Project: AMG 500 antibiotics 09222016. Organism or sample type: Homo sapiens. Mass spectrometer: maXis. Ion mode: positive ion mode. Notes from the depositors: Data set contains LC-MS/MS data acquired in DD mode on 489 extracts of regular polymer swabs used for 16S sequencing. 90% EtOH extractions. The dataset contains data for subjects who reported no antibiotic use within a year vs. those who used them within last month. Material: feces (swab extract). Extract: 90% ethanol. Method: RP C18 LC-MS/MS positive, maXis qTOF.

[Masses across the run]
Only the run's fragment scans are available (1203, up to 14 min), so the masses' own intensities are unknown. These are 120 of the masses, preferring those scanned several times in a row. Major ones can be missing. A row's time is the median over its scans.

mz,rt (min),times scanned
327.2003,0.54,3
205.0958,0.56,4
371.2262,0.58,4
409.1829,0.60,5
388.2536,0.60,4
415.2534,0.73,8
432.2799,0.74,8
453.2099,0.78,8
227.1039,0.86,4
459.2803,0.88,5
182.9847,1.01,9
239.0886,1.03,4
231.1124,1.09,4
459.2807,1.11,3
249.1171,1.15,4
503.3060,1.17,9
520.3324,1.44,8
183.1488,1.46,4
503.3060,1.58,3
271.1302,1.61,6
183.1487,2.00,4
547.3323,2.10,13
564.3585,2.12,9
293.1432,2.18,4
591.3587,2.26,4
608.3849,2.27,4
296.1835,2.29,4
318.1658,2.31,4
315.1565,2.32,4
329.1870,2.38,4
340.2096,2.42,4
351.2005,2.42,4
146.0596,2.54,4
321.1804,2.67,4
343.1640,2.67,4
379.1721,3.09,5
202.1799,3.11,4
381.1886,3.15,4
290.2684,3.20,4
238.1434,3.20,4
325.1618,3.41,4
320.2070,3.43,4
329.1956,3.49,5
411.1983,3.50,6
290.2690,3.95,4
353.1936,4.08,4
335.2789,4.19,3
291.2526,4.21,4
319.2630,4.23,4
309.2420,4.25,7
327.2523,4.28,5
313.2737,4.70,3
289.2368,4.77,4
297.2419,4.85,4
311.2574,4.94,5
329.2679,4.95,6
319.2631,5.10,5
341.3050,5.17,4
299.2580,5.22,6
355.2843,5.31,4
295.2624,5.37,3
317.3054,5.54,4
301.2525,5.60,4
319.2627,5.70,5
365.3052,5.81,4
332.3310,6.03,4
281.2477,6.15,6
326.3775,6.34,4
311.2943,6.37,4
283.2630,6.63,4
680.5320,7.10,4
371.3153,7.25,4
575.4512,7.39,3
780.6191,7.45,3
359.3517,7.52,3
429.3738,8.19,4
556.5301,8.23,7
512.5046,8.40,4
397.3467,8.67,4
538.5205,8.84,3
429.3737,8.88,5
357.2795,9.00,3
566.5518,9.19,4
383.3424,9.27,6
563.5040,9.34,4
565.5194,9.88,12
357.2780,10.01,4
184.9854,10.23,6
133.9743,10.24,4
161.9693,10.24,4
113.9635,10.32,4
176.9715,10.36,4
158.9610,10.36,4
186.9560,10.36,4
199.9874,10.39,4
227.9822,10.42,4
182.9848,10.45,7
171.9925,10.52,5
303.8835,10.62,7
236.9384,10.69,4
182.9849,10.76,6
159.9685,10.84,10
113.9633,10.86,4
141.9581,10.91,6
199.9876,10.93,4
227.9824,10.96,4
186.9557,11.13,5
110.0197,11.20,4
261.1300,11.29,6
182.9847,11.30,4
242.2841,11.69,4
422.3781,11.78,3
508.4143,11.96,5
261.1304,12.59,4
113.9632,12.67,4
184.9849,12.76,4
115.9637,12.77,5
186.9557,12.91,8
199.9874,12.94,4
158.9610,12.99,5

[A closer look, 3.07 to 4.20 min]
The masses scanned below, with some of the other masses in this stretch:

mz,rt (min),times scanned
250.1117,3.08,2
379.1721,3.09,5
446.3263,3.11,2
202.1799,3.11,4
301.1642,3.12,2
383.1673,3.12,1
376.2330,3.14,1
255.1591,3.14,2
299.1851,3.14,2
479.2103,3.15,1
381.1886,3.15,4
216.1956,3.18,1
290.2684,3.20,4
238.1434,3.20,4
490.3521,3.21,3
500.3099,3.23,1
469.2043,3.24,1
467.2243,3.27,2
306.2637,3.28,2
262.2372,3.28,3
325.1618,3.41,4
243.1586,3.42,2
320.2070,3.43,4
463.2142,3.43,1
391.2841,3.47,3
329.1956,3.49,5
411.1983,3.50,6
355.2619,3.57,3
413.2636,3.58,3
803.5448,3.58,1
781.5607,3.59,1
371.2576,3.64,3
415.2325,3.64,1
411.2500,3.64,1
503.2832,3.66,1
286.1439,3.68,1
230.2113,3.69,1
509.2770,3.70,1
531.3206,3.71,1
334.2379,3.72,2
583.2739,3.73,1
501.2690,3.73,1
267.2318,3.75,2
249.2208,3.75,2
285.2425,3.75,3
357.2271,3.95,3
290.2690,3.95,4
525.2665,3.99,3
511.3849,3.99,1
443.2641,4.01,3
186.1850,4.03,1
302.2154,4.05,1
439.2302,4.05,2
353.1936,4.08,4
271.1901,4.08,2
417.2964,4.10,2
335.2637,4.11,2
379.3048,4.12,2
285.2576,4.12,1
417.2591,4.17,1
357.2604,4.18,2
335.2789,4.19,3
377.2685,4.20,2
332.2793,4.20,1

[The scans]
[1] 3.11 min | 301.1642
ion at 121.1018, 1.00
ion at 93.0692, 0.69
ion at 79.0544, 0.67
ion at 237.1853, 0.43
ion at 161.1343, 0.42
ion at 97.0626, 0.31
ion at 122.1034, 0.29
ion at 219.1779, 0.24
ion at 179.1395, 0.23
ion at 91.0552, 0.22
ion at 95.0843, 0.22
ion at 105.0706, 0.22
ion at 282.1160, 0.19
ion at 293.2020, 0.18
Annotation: Neutral losses: C6H12O6 to 121.1018. Composition C15H25O6+; not identified further. Some main peaks are unassigned, so the spectrum may be mixed.

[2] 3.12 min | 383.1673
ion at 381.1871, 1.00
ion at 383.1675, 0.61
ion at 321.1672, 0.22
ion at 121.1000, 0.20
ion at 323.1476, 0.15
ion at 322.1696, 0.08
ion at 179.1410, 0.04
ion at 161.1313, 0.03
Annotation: Neutral losses: C2H4O2 to 323.1476. C17H28NaO8+; most likely C17H28O8 as [M+Na]+. No structure assigned.

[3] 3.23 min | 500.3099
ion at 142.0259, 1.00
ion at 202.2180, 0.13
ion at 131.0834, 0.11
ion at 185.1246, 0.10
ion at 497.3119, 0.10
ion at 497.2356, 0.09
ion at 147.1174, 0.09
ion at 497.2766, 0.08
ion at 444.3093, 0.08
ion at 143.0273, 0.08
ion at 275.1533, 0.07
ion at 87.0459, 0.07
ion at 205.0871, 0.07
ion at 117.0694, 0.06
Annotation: Low-mass fragments fit 147.1174 C11H15+, 117.0694 C9H9+.

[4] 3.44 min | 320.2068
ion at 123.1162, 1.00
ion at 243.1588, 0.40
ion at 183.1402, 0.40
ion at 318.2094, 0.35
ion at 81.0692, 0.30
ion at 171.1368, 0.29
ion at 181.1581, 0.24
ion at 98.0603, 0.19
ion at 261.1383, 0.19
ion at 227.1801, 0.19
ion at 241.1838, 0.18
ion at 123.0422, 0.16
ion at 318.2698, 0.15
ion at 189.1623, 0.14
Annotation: Best ion formula, uncertain: C15H30NO6+. This scan alone may not settle the call.

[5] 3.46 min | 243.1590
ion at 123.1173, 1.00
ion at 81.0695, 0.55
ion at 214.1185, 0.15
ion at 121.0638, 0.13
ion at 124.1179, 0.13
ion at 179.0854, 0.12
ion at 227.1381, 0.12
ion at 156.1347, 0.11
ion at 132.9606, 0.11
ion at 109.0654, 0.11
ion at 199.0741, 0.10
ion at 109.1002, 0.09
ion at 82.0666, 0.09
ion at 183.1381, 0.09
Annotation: C13H23O4+; most likely C13H22O4 as [M+H]+. No structure assigned. This scan alone may not settle the call.

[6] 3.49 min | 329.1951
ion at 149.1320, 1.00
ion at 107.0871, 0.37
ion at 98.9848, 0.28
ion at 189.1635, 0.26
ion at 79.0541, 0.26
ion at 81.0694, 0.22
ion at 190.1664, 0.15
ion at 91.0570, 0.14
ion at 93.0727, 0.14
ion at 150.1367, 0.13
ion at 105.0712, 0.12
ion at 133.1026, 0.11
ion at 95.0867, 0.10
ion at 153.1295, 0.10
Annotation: Neutral losses: C6H12O6 to 149.1320. Best ion formula, uncertain: C17H29O6+.
Candidates for C17H28O6 [M+H]+, with the chance of each:
2-(1-adamantylmethoxy)-6-(hydroxymethyl)oxane-3,4,5-triol, OCC1OC(OCC23CC4CC(CC(C4)C2)C3)C(O)C(O)C1O (0.10)
2-(2-undec-10-enoyloxypropanoyloxy)propanoic acid, C=CCCCCCCCCC(=O)OC(C)C(=O)OC(C)C(=O)O (0.04)
C=C(C)C1CC=C(C)C(COC2OC(CO)C(O)C(O)C2O)C1 (0.03)
other (0.83)

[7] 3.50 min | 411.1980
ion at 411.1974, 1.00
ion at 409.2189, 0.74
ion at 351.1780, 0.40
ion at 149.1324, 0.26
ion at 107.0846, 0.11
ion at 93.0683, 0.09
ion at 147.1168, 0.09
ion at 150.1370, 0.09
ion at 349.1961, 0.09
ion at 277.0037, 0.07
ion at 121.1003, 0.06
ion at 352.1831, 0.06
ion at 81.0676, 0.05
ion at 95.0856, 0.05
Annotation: Neutral losses: C2H4O2 to 351.1780. C19H32NaO8+; most likely C19H32O8 as [M+Na]+. No structure assigned. Likely class: Carboxylic acids and derivatives.

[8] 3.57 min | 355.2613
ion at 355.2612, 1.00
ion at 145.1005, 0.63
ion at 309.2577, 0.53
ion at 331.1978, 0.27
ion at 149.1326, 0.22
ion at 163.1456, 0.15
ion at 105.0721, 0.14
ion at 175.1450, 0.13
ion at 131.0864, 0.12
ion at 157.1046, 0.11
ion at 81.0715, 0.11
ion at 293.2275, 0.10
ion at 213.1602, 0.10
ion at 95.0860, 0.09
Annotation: Best ion formula, uncertain: C24H35O2+.

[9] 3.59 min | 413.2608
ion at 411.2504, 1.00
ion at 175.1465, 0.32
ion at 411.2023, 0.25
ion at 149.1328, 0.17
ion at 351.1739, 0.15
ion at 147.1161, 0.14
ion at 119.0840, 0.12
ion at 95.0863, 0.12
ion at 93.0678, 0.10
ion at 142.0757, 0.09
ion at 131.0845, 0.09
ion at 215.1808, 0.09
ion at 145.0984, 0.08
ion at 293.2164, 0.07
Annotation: Low-mass fragments fit 149.1328 C11H17+, 147.1161 C11H15+, 131.0845 C10H11+, 95.0863 C7H11+.

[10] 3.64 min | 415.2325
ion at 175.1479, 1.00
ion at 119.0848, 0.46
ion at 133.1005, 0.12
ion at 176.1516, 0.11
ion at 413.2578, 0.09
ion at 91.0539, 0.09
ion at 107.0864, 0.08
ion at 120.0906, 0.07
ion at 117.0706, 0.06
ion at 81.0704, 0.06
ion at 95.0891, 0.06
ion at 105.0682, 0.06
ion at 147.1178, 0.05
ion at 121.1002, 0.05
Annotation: C21H35O8+; most likely C21H34O8 as [M+H]+. No structure assigned.
Candidates for C21H34O8 [M+H]+, with the chance of each:
CC(=O)OC(C)C=CC1=C(C)CC(OC2OC(CO)C(O)C(O)C2O)CC1(C)C (in silico) (0.11)
other (0.89)

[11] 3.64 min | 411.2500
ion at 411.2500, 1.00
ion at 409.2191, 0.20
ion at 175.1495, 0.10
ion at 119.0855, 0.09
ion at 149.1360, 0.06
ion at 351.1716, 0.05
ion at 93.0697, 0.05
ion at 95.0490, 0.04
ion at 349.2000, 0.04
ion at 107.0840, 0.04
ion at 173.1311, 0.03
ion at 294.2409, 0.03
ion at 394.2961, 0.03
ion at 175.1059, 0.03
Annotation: Best ion formula, uncertain: C24H36NaO4+. This scan alone may not settle the call.

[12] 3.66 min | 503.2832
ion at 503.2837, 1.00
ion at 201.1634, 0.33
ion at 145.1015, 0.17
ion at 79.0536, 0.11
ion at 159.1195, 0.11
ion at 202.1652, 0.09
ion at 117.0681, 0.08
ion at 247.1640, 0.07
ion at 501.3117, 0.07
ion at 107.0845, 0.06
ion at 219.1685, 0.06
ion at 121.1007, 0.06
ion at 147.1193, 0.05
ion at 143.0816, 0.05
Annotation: Low-mass fragments fit 145.1015 C11H13+, 121.1007 C9H13+, 79.0536 C6H7+.

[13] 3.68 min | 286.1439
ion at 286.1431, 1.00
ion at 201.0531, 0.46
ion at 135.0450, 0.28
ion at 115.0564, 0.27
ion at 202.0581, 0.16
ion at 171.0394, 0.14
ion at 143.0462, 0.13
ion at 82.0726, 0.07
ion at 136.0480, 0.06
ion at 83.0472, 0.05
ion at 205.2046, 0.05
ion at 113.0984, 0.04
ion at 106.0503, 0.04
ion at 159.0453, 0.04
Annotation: Composition C17H20NO3+; not identified further. This scan alone may not settle the call.

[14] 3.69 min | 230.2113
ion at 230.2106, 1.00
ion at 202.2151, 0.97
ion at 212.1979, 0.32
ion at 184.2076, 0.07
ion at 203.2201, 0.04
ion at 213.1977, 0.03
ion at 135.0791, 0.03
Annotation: Neutral losses: CO to 202.2151. C13H28NO2+; most likely C13H27NO2 as [M+H]+. No structure assigned. This scan alone may not settle the call.

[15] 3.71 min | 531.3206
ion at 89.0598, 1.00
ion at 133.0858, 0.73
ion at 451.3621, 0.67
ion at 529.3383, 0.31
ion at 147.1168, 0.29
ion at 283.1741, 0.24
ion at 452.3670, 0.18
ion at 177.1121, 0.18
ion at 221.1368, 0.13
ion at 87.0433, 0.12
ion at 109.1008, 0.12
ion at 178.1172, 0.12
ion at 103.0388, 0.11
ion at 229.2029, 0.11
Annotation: Neutral losses: SO3 to 451.3621. Best ion formula, uncertain: C24H51O10S+.
Candidates for C24H50O10S [M+H]+, with the chance of each:
CCCCCCCCCCCCOCCOCCOCCOCCOCCOCCOS(=O)(=O)O (0.39)
other (0.61)

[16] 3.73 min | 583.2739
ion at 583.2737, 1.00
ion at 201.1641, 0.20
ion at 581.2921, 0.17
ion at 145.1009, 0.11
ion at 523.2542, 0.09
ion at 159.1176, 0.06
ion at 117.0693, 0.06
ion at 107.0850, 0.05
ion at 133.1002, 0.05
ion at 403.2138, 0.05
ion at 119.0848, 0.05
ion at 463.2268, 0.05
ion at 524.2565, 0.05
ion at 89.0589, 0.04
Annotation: Neutral losses: C2H4O2 to 523.2542. Best ion formula, uncertain: C27H44NaO12+. This scan alone may not settle the call.

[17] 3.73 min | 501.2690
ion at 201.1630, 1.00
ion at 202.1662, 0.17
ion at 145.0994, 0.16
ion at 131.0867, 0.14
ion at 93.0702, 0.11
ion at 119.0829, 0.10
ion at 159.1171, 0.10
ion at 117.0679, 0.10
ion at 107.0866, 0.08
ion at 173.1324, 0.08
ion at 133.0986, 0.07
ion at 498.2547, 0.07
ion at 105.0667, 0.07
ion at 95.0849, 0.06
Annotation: Best ion formula, uncertain: C25H41O10+. This scan alone may not settle the call.

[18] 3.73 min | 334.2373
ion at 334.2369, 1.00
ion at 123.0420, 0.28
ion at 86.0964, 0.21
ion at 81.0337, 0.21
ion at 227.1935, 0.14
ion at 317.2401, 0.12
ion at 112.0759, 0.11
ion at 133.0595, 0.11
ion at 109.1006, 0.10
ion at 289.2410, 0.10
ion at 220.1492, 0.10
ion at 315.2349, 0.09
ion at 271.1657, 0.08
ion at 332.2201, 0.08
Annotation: Composition C20H32NO3+; not identified further.

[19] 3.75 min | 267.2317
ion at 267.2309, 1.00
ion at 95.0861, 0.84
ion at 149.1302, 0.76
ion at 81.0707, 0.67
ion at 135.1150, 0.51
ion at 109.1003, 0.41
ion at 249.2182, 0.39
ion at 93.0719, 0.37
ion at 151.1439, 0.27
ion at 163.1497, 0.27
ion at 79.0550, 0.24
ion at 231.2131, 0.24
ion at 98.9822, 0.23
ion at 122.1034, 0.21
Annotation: Composition C17H31O2+; not identified further. This scan alone may not settle the call.

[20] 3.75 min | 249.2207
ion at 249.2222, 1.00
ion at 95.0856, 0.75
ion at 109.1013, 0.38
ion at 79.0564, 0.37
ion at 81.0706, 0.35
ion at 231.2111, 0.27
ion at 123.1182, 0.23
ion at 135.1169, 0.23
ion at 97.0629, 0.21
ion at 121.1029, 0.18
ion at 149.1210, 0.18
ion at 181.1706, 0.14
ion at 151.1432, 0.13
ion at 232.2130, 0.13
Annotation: Neutral losses: H2O to 231.2111. Composition C17H29O+; not identified further.

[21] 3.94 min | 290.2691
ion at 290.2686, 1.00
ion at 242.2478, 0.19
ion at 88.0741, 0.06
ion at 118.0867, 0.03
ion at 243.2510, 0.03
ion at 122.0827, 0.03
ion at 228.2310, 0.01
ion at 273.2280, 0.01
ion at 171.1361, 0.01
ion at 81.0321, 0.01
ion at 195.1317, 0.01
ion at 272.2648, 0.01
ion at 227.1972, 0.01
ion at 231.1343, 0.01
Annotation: Composition C16H36NO3+; not identified further. This scan alone may not settle the call.

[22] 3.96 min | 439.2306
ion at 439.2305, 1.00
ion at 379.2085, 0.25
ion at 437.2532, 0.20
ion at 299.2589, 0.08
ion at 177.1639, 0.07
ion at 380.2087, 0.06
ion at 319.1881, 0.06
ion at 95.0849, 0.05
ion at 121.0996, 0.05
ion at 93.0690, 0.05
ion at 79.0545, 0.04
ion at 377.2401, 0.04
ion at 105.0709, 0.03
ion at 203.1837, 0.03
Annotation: C21H36NaO8+; most likely C21H36O8 as [M+Na]+. No structure assigned.

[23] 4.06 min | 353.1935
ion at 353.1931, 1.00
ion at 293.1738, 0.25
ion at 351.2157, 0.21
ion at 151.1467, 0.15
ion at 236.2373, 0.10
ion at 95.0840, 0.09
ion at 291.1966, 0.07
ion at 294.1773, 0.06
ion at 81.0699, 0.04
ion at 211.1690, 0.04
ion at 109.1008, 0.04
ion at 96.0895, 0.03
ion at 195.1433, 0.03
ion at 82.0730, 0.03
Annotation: C17H30NaO6+; most likely C17H30O6 as [M+Na]+. No structure assigned.
Candidates for C17H30O6 [M+Na]+, with the chance of each:
(3,7-diacetyloxy-2,8-dimethylnonan-5-yl) acetate, CC(=O)OC(CC(OC(C)=O)C(C)C)CC(OC(C)=O)C(C)C (0.11)
2,2-bis(acetyloxymethyl)nonyl acetate, CCCCCCCC(COC(C)=O)(COC(C)=O)COC(C)=O (0.11)
other (0.78)

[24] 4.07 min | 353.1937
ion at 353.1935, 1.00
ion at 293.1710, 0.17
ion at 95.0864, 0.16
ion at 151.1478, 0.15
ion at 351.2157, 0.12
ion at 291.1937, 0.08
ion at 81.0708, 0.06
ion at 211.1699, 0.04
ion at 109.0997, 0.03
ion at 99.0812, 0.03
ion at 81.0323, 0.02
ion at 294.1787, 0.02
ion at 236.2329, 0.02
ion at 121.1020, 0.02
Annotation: C17H30NaO6+; most likely C17H30O6 as [M+Na]+. No structure assigned.
Candidates for C17H30O6 [M+Na]+, with the chance of each:
CCCCCCCCC(OC(C)=O)C(COC(C)=O)OC(C)=O (in silico) (0.05)
2,2-bis(acetyloxymethyl)nonyl acetate, CCCCCCCC(COC(C)=O)(COC(C)=O)COC(C)=O (0.05)
other (0.90)

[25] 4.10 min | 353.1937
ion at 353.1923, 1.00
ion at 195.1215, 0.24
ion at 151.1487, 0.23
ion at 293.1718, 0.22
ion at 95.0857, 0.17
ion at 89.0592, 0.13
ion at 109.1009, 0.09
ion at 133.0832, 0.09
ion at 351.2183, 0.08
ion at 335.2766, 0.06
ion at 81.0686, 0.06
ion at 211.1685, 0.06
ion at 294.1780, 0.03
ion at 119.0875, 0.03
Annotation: C17H30NaO6+; most likely C17H30O6 as [M+Na]+. No structure assigned.
Candidates for C17H30O6 [M+Na]+, with the chance of each:
CCCCCCCCC(OC(C)=O)C(COC(C)=O)OC(C)=O (in silico) (0.05)
2,2-bis(acetyloxymethyl)nonyl acetate, CCCCCCCC(COC(C)=O)(COC(C)=O)COC(C)=O (0.05)
other (0.90)

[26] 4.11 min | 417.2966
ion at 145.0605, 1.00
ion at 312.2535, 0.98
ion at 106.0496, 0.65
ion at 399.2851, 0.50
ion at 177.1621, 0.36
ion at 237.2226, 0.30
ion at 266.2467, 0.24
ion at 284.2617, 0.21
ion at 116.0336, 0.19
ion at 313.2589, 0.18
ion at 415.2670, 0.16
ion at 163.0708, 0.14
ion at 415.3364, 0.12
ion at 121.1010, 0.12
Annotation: C21H41N2O6+; most likely C21H40N2O6 as [M+H]+. No structure assigned. Likely class: Carboxylic acids and derivatives.
Candidates for C21H40N2O6 [M+H]+, with the chance of each:
CCCCCCCCCCCCCC(O)CC(=O)NCC(=O)NC(CO)C(=O)O (in silico) (0.15)
CC(C)CCCCCCCCCCC(O)CC(=O)NCC(=O)NC(CO)C(=O)O (in silico) (0.06)
other (0.79)

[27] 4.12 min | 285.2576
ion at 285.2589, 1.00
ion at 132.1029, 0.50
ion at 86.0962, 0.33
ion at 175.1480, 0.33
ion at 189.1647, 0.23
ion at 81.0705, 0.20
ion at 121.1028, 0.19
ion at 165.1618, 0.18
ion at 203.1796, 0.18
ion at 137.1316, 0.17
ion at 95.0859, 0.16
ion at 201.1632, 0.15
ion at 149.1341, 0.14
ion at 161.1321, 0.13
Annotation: Low-mass fragments fit 161.1321 C12H17+, 137.1316 C10H17+, 95.0859 C7H11+, 81.0705 C6H9+.

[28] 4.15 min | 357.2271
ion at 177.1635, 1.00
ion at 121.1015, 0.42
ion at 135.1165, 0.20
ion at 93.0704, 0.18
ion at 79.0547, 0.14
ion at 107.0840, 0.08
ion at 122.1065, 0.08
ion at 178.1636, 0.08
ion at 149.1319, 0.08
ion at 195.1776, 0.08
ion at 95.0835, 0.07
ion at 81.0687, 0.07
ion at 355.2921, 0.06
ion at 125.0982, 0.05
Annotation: C19H33O6+; most likely C19H32O6 as [M+H]+. No structure assigned.

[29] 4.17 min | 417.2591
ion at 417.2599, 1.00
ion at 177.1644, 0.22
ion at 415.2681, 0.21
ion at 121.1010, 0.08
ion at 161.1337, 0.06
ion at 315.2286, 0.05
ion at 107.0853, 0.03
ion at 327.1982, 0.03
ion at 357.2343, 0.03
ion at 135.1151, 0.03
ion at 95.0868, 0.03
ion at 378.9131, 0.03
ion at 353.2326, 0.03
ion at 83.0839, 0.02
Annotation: Low-mass fragments fit 121.1010 C9H13+, 107.0853 C8H11+.

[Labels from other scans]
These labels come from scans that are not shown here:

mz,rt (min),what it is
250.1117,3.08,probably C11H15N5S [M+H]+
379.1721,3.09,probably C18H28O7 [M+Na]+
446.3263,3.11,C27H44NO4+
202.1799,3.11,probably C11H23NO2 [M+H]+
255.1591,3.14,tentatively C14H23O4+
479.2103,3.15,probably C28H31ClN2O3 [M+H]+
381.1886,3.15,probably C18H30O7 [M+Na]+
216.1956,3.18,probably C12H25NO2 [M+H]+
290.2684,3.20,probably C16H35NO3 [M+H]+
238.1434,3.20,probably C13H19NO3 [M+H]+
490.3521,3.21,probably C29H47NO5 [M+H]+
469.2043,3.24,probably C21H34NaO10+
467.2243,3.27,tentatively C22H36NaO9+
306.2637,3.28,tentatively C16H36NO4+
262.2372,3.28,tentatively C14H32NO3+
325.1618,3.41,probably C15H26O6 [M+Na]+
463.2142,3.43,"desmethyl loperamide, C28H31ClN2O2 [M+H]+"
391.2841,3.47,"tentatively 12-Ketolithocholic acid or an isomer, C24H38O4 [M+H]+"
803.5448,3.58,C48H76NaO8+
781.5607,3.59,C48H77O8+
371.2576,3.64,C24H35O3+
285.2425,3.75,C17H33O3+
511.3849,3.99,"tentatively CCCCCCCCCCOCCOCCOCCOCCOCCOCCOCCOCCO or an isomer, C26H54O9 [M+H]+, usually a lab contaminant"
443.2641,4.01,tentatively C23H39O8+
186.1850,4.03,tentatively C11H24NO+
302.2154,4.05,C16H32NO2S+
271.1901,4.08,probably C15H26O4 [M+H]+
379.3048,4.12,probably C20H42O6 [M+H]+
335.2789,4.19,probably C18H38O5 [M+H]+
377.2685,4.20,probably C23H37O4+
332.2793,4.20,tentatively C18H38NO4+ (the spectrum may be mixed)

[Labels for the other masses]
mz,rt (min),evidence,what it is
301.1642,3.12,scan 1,probably C15H25O6+ (the spectrum may be mixed)
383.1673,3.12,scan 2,probably C17H28O8 [M+Na]+
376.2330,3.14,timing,probably [M+NH4]+ of the molecule that gives 381.1886 (C18H30O7)
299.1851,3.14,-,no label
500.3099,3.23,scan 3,no label
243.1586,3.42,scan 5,probably C13H22O4 [M+H]+
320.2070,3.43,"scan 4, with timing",probably [M+NH4]+ of the molecule that gives 325.1618 (C15H26O6)
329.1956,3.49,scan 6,tentatively C17H29O6+
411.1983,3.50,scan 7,probably C19H32O8 [M+Na]+
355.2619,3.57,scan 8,tentatively C24H35O2+
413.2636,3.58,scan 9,no label
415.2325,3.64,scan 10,probably C21H34O8 [M+H]+
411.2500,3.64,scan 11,tentatively C24H36NaO4+
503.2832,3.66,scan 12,no label
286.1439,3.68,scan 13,probably C17H20NO3+
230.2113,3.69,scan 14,probably C13H27NO2 [M+H]+
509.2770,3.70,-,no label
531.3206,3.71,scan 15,tentatively C24H51O10S+
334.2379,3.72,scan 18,probably C20H32NO3+
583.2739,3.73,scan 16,tentatively C27H44NaO12+
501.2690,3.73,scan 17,tentatively C25H41O10+
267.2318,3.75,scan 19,probably C17H31O2+
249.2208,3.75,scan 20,probably C17H29O+
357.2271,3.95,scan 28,probably C19H32O6 [M+H]+
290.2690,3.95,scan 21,probably C16H36NO3+
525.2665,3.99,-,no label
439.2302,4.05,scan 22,probably C21H36O8 [M+Na]+
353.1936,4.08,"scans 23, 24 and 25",probably C17H30O6 [M+Na]+
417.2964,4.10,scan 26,probably C21H40N2O6 [M+H]+
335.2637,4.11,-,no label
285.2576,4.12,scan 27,no label
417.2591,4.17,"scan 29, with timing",probably [M+K]+ of the molecule that gives 379.3048 (C20H42O6)
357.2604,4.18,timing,probably [M+Na]+ of the molecule that gives 335.2789 (C18H38O5)

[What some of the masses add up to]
- At 3.15 min, 2 masses probably come from one molecule, C18H30O7: 381.1886 [M+Na]+ and 376.2330 [M+NH4]+.
- At 3.41 min, 2 masses probably come from one molecule, C15H26O6: 325.1618 [M+Na]+ and 320.2070 [M+NH4]+.
- At 4.12 min, 2 masses probably come from one molecule, C20H42O6: 379.3048 [M+H]+ and 417.2591 [M+K]+.
- At 4.19 min, 2 masses probably come from one molecule, C18H38O5: 335.2789 [M+H]+ and 357.2604 [M+Na]+.